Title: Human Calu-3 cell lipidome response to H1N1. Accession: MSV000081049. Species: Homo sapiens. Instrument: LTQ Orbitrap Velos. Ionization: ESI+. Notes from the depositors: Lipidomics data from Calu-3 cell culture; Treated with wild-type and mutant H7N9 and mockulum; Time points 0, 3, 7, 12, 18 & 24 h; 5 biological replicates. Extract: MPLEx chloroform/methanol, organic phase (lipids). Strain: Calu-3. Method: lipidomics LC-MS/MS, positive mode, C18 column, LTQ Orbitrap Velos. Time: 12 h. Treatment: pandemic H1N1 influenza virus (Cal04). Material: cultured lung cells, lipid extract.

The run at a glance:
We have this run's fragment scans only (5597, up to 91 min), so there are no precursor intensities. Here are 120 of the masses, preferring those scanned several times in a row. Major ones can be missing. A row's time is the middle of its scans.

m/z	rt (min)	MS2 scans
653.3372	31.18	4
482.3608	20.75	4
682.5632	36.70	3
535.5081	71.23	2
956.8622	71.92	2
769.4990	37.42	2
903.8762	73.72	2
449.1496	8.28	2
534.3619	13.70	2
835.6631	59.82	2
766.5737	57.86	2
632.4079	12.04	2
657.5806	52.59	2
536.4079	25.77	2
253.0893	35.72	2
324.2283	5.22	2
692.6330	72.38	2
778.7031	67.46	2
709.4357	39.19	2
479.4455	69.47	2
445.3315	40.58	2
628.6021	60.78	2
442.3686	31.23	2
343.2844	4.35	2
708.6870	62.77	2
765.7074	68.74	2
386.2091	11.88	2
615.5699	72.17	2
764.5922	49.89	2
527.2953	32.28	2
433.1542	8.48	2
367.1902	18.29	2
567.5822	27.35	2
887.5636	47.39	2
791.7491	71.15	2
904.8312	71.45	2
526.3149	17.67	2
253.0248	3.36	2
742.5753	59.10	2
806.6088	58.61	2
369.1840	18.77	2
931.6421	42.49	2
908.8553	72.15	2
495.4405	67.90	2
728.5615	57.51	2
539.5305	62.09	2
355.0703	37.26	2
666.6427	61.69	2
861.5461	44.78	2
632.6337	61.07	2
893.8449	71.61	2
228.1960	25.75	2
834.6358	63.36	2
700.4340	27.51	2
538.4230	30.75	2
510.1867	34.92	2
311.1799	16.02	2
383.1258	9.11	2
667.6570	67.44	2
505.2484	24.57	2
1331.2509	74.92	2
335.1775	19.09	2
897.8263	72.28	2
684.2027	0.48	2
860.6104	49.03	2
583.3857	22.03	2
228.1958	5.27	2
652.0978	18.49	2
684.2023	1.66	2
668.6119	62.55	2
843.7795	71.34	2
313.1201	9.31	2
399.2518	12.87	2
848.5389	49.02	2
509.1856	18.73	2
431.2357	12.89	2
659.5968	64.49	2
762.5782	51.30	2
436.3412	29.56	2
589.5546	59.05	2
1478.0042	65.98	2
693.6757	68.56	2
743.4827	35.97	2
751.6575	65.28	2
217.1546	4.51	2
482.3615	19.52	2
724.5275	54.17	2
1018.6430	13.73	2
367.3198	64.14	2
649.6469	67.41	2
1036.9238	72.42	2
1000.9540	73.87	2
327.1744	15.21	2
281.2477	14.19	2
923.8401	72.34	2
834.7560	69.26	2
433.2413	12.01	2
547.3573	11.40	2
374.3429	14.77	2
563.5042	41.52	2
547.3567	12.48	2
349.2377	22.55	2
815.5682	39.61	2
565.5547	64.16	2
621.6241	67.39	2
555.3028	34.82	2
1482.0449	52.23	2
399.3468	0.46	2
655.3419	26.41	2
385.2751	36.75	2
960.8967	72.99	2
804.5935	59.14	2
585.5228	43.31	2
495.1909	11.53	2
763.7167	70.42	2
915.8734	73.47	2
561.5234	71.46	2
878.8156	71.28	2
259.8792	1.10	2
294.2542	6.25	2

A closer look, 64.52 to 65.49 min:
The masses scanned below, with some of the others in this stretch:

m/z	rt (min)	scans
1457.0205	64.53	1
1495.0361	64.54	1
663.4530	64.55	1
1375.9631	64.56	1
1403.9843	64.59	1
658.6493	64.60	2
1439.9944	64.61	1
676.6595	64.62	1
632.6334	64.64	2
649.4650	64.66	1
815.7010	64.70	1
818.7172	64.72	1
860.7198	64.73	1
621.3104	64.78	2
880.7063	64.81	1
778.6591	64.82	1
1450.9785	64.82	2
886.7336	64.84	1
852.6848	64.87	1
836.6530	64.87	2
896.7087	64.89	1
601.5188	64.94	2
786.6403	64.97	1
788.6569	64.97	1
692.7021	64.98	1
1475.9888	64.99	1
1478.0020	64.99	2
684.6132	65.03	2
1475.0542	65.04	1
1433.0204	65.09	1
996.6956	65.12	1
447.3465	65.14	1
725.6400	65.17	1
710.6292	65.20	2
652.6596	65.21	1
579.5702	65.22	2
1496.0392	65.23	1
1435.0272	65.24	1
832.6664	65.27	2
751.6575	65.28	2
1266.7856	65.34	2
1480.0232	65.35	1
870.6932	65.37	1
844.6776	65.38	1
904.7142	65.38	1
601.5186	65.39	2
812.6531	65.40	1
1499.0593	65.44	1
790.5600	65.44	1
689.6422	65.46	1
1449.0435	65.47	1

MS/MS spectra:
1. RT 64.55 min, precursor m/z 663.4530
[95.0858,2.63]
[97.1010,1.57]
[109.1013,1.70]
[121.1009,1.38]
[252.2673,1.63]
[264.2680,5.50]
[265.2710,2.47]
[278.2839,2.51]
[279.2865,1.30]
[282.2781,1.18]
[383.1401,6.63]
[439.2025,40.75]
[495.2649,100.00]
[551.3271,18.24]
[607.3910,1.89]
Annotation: Putatively Tris(2,4-di-tert-butylphenyl)phosphate (C42H63O4P, [M+H]+): CC(C)(C)c1ccc(OP(=O)(Oc2ccc(C(C)(C)C)cc2C(C)(C)C)Oc2ccc(C(C)(C)C)cc2C(C)(C)C)c(C(C)(C)C)c1. Compound class: Organic acids and derivatives / Organic phosphoric acids and derivatives.
Peaks:
- 383.1401 = C22H24O4P+
- 439.2025 = C26H32O4P+
- 495.2649 = C30H40O4P+
- 551.3271 = C34H48O4P+
- 607.3910 = C38H56O4P+ (loss of C4H8)

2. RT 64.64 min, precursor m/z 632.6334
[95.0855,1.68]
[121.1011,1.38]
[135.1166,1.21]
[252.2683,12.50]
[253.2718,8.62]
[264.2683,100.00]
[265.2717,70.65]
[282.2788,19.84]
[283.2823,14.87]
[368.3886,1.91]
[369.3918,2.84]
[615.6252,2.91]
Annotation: The fragments point to ceramide: Cer 18:1;O2/24:0, C42H83NO3, [M+H-H2O]+.
Peaks:
- 252.2683 = C17H34N+
- 264.2683 = C18H34N+
- 282.2788 = C18H36NO+

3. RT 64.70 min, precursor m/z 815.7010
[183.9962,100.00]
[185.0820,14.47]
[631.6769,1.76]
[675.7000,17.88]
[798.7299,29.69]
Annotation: Tentative composition C47H96N2O6P+.

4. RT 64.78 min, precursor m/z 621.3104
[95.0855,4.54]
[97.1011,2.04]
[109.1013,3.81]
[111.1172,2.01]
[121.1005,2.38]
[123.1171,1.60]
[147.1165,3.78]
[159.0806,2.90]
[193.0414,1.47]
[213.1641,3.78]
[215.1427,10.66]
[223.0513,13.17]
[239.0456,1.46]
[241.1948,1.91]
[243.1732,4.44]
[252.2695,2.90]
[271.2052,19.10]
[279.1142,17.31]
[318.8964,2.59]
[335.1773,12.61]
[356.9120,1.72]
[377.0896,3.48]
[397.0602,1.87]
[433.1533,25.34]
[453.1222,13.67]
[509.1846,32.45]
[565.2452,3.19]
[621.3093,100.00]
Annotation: Ion C33H51O7P2+, likely [M+H]+ of C33H50O7P2; structure open. Estimated probability 0.94. Class: Benzene and substituted derivatives.
Peaks:
- 95.0855 = C7H11+
- 97.1011 = C7H13+
- 109.1013 = C8H13+
- 111.1172 = C8H15+
- 121.1005 = C9H13+
- 123.1171 = C9H15+
- 147.1165 = C11H15+
- 159.0806 = C11H11O+
- 213.1641 = C16H21+
- 215.1427 = C15H19O+
- 223.0513 = C11H12O3P+
- 241.1948 = C18H25+
- 243.1732 = C17H23O+
- 271.2052 = C19H27O+
- 279.1142 = C15H20O3P+
- 335.1773 = C19H28O3P+
- 377.0896 = C15H23O7P2+
- 397.0602 = C17H19O7P2+
- 433.1533 = C19H31O7P2+
- 453.1222 = C21H27O7P2+
- 509.1846 = C25H35O7P2+
- 565.2452 = C29H43O7P2+ (loss of C4H8)
- 621.3093 = C33H51O7P2+ precursor

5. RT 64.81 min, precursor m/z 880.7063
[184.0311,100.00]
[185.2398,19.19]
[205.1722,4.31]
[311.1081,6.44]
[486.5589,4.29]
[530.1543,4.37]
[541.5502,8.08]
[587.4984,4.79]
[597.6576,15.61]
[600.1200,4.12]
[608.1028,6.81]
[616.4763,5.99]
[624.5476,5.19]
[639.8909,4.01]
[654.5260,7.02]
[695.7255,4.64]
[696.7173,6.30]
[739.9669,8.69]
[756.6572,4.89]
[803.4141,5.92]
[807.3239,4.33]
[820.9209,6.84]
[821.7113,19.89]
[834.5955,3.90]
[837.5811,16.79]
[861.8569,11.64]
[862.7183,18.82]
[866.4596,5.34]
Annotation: Tentative composition C52H97NO7P+. What was isolated is the M+2 isotope of that ion.

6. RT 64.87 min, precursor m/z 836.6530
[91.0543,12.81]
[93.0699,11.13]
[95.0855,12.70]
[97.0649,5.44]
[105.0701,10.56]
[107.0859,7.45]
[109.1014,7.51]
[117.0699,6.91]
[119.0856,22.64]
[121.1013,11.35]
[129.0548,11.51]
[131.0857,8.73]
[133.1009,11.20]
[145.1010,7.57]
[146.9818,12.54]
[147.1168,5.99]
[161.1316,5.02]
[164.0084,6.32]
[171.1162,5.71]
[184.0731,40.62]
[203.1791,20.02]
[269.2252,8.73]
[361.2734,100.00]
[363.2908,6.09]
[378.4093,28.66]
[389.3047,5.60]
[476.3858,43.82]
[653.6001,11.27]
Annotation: Composition C49H91NO7P+; not identified further. Estimated probability 0.98. Class: Glycerophospholipids.
Peaks:
- 91.0543 = C7H7+
- 93.0699 = C7H9+
- 95.0855 = C7H11+
- 97.0649 = C6H9O+
- 105.0701 = C8H9+
- 107.0859 = C8H11+
- 109.1014 = C8H13+
- 117.0699 = C9H9+
- 119.0856 = C9H11+
- 121.1013 = C9H13+
- 129.0548 = C6H9O3+
- 131.0857 = C10H11+
- 133.1009 = C10H13+
- 145.1010 = C11H13+
- 147.1168 = C11H15+
- 161.1316 = C12H17+
- 171.1162 = C13H15+
- 184.0731 = C5H15NO4P+
- 203.1791 = C15H23+
- 269.2252 = C20H29+
- 361.2734 = C23H37O3+
- 363.2908 = C23H39O3+
- 378.4093 = C26H52N+
- 389.3047 = C25H41O3+
- 476.3858 = C26H55NO4P+

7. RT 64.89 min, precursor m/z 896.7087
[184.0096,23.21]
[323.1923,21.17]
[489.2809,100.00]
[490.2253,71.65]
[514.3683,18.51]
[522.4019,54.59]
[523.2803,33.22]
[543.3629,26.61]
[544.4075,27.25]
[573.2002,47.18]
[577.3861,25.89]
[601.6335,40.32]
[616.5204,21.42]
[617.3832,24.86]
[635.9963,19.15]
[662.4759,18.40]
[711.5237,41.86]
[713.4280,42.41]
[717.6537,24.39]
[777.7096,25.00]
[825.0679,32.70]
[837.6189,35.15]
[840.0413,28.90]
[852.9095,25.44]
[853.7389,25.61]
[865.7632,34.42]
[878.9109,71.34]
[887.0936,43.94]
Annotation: Tentative composition C52H99NO8P+. This scan alone may not settle the call.

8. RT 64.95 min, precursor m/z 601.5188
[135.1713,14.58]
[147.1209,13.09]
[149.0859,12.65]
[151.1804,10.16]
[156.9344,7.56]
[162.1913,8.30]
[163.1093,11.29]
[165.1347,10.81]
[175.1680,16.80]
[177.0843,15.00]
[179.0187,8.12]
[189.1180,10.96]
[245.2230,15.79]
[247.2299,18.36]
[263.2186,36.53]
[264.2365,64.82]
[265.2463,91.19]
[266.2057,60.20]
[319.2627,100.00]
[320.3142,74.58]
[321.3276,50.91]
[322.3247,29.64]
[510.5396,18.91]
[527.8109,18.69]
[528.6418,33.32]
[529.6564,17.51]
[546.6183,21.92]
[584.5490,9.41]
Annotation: Tentative composition C39H69O4+.

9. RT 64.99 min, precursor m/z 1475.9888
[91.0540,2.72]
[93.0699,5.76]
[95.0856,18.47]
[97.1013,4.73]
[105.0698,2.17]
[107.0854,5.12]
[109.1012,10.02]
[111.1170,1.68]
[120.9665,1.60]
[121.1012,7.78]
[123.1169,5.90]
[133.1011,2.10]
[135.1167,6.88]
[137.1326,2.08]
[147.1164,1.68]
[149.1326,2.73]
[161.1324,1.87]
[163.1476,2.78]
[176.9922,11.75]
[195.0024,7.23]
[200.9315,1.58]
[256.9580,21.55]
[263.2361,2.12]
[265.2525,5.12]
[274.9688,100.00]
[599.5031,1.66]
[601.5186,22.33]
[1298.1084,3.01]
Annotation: Tentative composition C81H146NaO17P2+. Estimated probability 0.71. Class: Glycerophospholipids.
Peaks:
- 93.0699 = C7H9+
- 95.0856 = C7H11+
- 97.1013 = C7H13+
- 107.0854 = C8H11+
- 109.1012 = C8H13+
- 121.1012 = C9H13+
- 123.1169 = C9H15+
- 135.1167 = C10H15+
- 176.9922 = C3H7NaO5P+
- 195.0024 = C3H9NaO6P+
- 256.9580 = C3H8NaO8P2+
- 265.2525 = C18H33O+
- 274.9688 = C3H10NaO9P2+

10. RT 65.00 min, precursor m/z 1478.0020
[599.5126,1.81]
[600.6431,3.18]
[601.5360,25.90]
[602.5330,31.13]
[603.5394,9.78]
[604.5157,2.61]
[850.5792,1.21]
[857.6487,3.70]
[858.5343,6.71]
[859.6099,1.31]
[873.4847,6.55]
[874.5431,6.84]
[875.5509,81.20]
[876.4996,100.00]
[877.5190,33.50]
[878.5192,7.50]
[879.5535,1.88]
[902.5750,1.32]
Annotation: Tentative composition C81H148NaO17P2+. This scan alone may not settle the call. Much of the strong signal is not assigned to this ion.

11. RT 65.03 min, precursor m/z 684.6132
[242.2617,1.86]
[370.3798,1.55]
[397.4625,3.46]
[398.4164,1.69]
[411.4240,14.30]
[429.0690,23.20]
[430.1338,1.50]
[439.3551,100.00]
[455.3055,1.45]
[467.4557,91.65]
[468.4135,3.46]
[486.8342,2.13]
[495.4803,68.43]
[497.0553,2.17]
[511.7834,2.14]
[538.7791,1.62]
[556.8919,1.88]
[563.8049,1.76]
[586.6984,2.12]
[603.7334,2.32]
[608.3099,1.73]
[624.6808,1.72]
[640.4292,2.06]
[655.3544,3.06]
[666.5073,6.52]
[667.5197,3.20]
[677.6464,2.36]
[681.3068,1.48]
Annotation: Composition C41H82NO6+; not identified further. This scan alone may not settle the call.

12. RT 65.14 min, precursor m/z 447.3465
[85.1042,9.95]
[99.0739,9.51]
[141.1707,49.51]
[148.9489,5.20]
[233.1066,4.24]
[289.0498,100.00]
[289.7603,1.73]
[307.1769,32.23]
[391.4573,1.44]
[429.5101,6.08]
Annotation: Tentative composition C28H47O4+. This scan alone may not settle the call. Much of the strong signal is not assigned to this ion.

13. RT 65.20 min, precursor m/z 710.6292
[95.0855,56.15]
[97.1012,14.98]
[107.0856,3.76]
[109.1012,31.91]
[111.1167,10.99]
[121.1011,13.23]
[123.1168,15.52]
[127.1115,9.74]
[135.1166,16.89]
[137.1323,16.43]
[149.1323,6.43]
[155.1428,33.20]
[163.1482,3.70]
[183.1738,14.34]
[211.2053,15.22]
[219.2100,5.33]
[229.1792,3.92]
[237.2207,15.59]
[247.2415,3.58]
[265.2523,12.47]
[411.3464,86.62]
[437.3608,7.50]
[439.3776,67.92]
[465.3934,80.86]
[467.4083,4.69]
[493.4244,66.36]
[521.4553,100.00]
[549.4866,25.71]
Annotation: [M+NH4]+ of TG 40:1, C43H80O6 (rule-based lipid annotation). Only the total of carbons and double bonds is known.
Peaks:
- 95.0855 = C7H11+
- 97.1012 = C7H13+
- 109.1012 = C8H13+
- 111.1167 = C8H15+
- 121.1011 = C9H13+
- 123.1168 = C9H15+
- 127.1115 = C8H15O+
- 135.1166 = C10H15+
- 137.1323 = C10H17+
- 149.1323 = C11H17+
- 155.1428 = C10H19O+
- 183.1738 = C12H23O+
- 211.2053 = C14H27O+
- 219.2100 = C16H27+
- 237.2207 = C16H29O+
- 265.2523 = C18H33O+
- 411.3464 = C25H47O4+
- 437.3608 = C27H49O4+
- 439.3776 = C27H51O4+
- 465.3934 = C29H53O4+
- 467.4083 = C29H55O4+
- 493.4244 = C31H57O4+
- 521.4553 = C33H61O4+
- 549.4866 = C35H65O4+

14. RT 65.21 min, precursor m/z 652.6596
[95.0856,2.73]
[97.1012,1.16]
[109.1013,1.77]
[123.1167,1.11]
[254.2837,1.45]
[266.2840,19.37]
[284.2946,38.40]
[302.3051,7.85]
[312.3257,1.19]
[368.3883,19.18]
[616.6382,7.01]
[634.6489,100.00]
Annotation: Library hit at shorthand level: Cer 42:0;O2 | C42H85NO3 | [M+H]+. Belongs to ceramide.
Peaks:
- 95.0856 = C7H11+
- 97.1012 = C7H13+
- 109.1013 = C8H13+
- 123.1167 = C9H15+
- 254.2837 = C17H36N+
- 266.2840 = C18H36N+
- 284.2946 = C18H38NO+
- 302.3051 = C18H40NO2+
- 368.3883 = C24H50NO+
- 616.6382 = C42H82NO+ (loss of 2 H2O)
- 634.6489 = C42H84NO2+ (loss of H2O)

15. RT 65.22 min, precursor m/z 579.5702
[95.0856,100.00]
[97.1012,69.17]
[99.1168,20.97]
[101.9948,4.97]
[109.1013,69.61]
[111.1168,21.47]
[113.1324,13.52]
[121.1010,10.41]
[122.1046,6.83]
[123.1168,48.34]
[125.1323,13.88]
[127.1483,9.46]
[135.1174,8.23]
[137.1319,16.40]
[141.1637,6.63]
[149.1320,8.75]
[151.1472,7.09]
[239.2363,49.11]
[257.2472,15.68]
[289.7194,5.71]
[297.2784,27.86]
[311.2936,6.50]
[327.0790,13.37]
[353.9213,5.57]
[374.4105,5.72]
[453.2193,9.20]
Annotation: Candidate ion formulas, none certain: C38H75O3+ 0.77. The first would be C38H74O3 as [M+H]+. Assuming C38H75O3+: assigned ions: 311.2936 C20H39O2+, 297.2784 C19H37O2+, 257.2472 C16H33O2+, 239.2363 C16H31O+, 151.1472 C11H19+, 149.1320 C11H17+, 141.1637 C10H21+, 137.1319 C10H17+, 135.1174 C10H15+, 127.1483 C9H19+, 125.1323 C9H17+, 123.1168 C9H15+, 121.1010 C9H13+, 113.1324 C8H17+, 111.1168 C8H15+, 109.1013 C8H13+, 99.1168 C7H15+, 97.1012 C7H13+, 95.0856 C7H11+. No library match.

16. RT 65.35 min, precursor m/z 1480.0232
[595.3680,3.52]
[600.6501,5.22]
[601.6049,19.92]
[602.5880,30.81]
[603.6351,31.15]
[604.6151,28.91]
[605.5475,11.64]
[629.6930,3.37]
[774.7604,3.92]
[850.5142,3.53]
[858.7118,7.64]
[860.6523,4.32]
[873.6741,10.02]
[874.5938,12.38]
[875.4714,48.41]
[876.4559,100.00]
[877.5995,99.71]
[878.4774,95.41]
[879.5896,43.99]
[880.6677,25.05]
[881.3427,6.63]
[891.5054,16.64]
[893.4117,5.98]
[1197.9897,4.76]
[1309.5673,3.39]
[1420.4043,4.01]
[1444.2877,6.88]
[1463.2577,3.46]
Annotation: Tentative composition C83H149O17P2+. This ion alone may not settle the call. Much of the strong signal is not assigned to this ion.

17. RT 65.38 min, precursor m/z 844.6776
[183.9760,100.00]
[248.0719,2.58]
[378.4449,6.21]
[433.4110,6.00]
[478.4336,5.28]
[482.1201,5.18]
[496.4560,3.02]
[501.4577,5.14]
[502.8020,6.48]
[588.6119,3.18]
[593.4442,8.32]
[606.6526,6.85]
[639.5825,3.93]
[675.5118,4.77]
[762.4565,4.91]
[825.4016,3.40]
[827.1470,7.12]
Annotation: Tentative composition C48H95NO8P+. This scan alone may not settle the call. Estimated probability 0.79.
Peaks:
- 606.6526 = C41H84NO+

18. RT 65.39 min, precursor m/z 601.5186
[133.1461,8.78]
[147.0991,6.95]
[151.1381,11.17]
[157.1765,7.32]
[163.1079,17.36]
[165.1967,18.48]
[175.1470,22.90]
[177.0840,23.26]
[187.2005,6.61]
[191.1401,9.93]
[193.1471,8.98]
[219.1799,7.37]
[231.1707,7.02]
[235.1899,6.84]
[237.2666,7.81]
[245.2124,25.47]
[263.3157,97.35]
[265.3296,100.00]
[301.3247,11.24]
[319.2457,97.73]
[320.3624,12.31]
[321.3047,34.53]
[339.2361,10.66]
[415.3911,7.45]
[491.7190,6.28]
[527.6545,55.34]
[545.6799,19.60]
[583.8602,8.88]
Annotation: Tentative composition C39H69O4+. This scan alone may not settle the call.

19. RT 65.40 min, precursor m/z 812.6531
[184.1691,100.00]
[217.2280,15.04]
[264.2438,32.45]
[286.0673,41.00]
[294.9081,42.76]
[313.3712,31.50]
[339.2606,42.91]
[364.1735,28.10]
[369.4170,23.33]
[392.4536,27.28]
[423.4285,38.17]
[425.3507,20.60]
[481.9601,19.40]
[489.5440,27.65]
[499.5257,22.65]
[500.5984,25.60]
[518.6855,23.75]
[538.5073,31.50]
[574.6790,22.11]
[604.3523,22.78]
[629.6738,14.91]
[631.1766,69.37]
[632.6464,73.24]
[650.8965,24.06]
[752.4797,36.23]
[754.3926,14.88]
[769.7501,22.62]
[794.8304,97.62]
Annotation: Tentative composition C47H91NO7P+. This scan alone may not settle the call.

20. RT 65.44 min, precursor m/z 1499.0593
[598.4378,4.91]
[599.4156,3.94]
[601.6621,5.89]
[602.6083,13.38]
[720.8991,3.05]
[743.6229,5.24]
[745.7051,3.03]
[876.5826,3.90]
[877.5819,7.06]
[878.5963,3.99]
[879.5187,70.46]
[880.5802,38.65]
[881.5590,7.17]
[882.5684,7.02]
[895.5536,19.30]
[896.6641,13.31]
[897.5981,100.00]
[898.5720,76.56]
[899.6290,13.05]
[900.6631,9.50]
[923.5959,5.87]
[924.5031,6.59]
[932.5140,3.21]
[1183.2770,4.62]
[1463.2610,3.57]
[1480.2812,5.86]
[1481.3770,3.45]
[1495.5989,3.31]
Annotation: Tentative composition C83H152NO17P2+. What was isolated is the M+2 isotope of that ion.

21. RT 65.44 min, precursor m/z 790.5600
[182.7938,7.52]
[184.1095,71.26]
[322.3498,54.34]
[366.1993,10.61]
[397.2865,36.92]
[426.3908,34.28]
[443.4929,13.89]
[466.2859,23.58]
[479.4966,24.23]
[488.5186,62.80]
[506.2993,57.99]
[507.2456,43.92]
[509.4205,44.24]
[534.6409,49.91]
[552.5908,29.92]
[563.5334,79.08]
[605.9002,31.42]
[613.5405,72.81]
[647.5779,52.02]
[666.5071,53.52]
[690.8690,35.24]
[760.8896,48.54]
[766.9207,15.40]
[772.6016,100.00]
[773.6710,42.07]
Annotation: Tentative composition C42H81NO10P+.

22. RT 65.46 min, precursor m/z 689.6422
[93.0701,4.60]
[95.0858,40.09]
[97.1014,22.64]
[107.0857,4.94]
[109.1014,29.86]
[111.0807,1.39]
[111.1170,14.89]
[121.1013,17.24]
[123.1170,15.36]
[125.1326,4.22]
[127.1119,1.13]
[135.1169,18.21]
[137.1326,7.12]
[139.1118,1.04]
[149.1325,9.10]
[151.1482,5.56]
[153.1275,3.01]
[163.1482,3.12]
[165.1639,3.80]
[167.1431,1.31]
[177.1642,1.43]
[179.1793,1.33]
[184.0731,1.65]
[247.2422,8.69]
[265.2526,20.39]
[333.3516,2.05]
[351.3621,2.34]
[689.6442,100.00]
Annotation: Tentative composition C45H85O4+.
Peaks:
- 93.0701 = C7H9+
- 95.0858 = C7H11+
- 97.1014 = C7H13+
- 107.0857 = C8H11+
- 109.1014 = C8H13+
- 111.1170 = C8H15+
- 121.1013 = C9H13+
- 123.1170 = C9H15+
- 125.1326 = C9H17+
- 135.1169 = C10H15+
- 137.1326 = C10H17+
- 149.1325 = C11H17+
- 151.1482 = C11H19+
- 153.1275 = C10H17O+
- 163.1482 = C12H19+
- 165.1639 = C12H21+
- 247.2422 = C18H31+
- 265.2526 = C18H33O+
- 333.3516 = C24H45+
- 351.3621 = C24H47O+
- 689.6442 = C45H85O4+ precursor

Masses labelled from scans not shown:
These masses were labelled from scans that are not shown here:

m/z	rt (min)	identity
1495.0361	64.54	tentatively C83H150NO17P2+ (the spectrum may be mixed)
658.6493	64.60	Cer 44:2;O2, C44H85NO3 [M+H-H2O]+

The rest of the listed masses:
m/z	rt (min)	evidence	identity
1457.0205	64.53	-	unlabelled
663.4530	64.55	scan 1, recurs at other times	putatively Tris(2,4-di-tert-butylphenyl)phosphate, C42H63O4P [M+H]+, usually a lab contaminant (perhaps background, or a peak's tail)
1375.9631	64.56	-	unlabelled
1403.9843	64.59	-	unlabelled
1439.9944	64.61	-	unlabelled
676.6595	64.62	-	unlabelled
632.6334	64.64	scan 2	Cer 18:1;O2/24:0, C42H83NO3 [M+H-H2O]+
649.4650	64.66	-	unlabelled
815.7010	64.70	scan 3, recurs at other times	tentatively C47H96N2O6P+ (perhaps background, or a peak's tail)
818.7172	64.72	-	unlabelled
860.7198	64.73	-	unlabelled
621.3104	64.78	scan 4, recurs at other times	probably C33H50O7P2 [M+H]+ (perhaps background, or a peak's tail)
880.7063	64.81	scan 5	perhaps an isotope peak of C52H97NO7P+
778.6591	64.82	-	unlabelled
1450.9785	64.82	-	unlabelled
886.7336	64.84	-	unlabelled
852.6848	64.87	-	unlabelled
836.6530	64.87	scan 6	C49H91NO7P+
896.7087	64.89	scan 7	tentatively C52H99NO8P+
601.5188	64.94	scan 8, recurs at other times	tentatively C39H69O4+ (perhaps background, or a peak's tail)
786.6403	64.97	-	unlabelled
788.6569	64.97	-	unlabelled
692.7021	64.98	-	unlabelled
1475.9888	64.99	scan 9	tentatively C81H146NaO17P2+
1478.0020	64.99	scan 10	tentatively C81H148NaO17P2+ (the spectrum may be mixed)
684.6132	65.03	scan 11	probably C41H82NO6+
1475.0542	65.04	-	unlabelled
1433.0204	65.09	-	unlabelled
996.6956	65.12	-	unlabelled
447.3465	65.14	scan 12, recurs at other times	tentatively C28H47O4+ (the spectrum may be mixed) (perhaps background, or a peak's tail)
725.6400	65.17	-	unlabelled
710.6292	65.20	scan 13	TG 40:1, C43H80O6 [M+NH4]+
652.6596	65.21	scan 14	putatively Cer 42:0;O2, C42H85NO3 [M+H]+
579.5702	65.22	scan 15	unlabelled
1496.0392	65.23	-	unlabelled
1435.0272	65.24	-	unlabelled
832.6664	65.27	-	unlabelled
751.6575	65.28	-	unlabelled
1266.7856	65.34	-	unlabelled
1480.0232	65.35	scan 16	tentatively C83H149O17P2+ (the spectrum may be mixed)
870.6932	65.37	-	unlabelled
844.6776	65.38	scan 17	tentatively C48H95NO8P+
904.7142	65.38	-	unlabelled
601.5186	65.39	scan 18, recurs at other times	tentatively C39H69O4+ (perhaps background, or a peak's tail)
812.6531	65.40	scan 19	tentatively C47H91NO7P+
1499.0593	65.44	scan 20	perhaps an isotope peak of C83H152NO17P2+
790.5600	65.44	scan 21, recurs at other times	tentatively C42H81NO10P+ (perhaps background, or a peak's tail)
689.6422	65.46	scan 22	tentatively C45H85O4+
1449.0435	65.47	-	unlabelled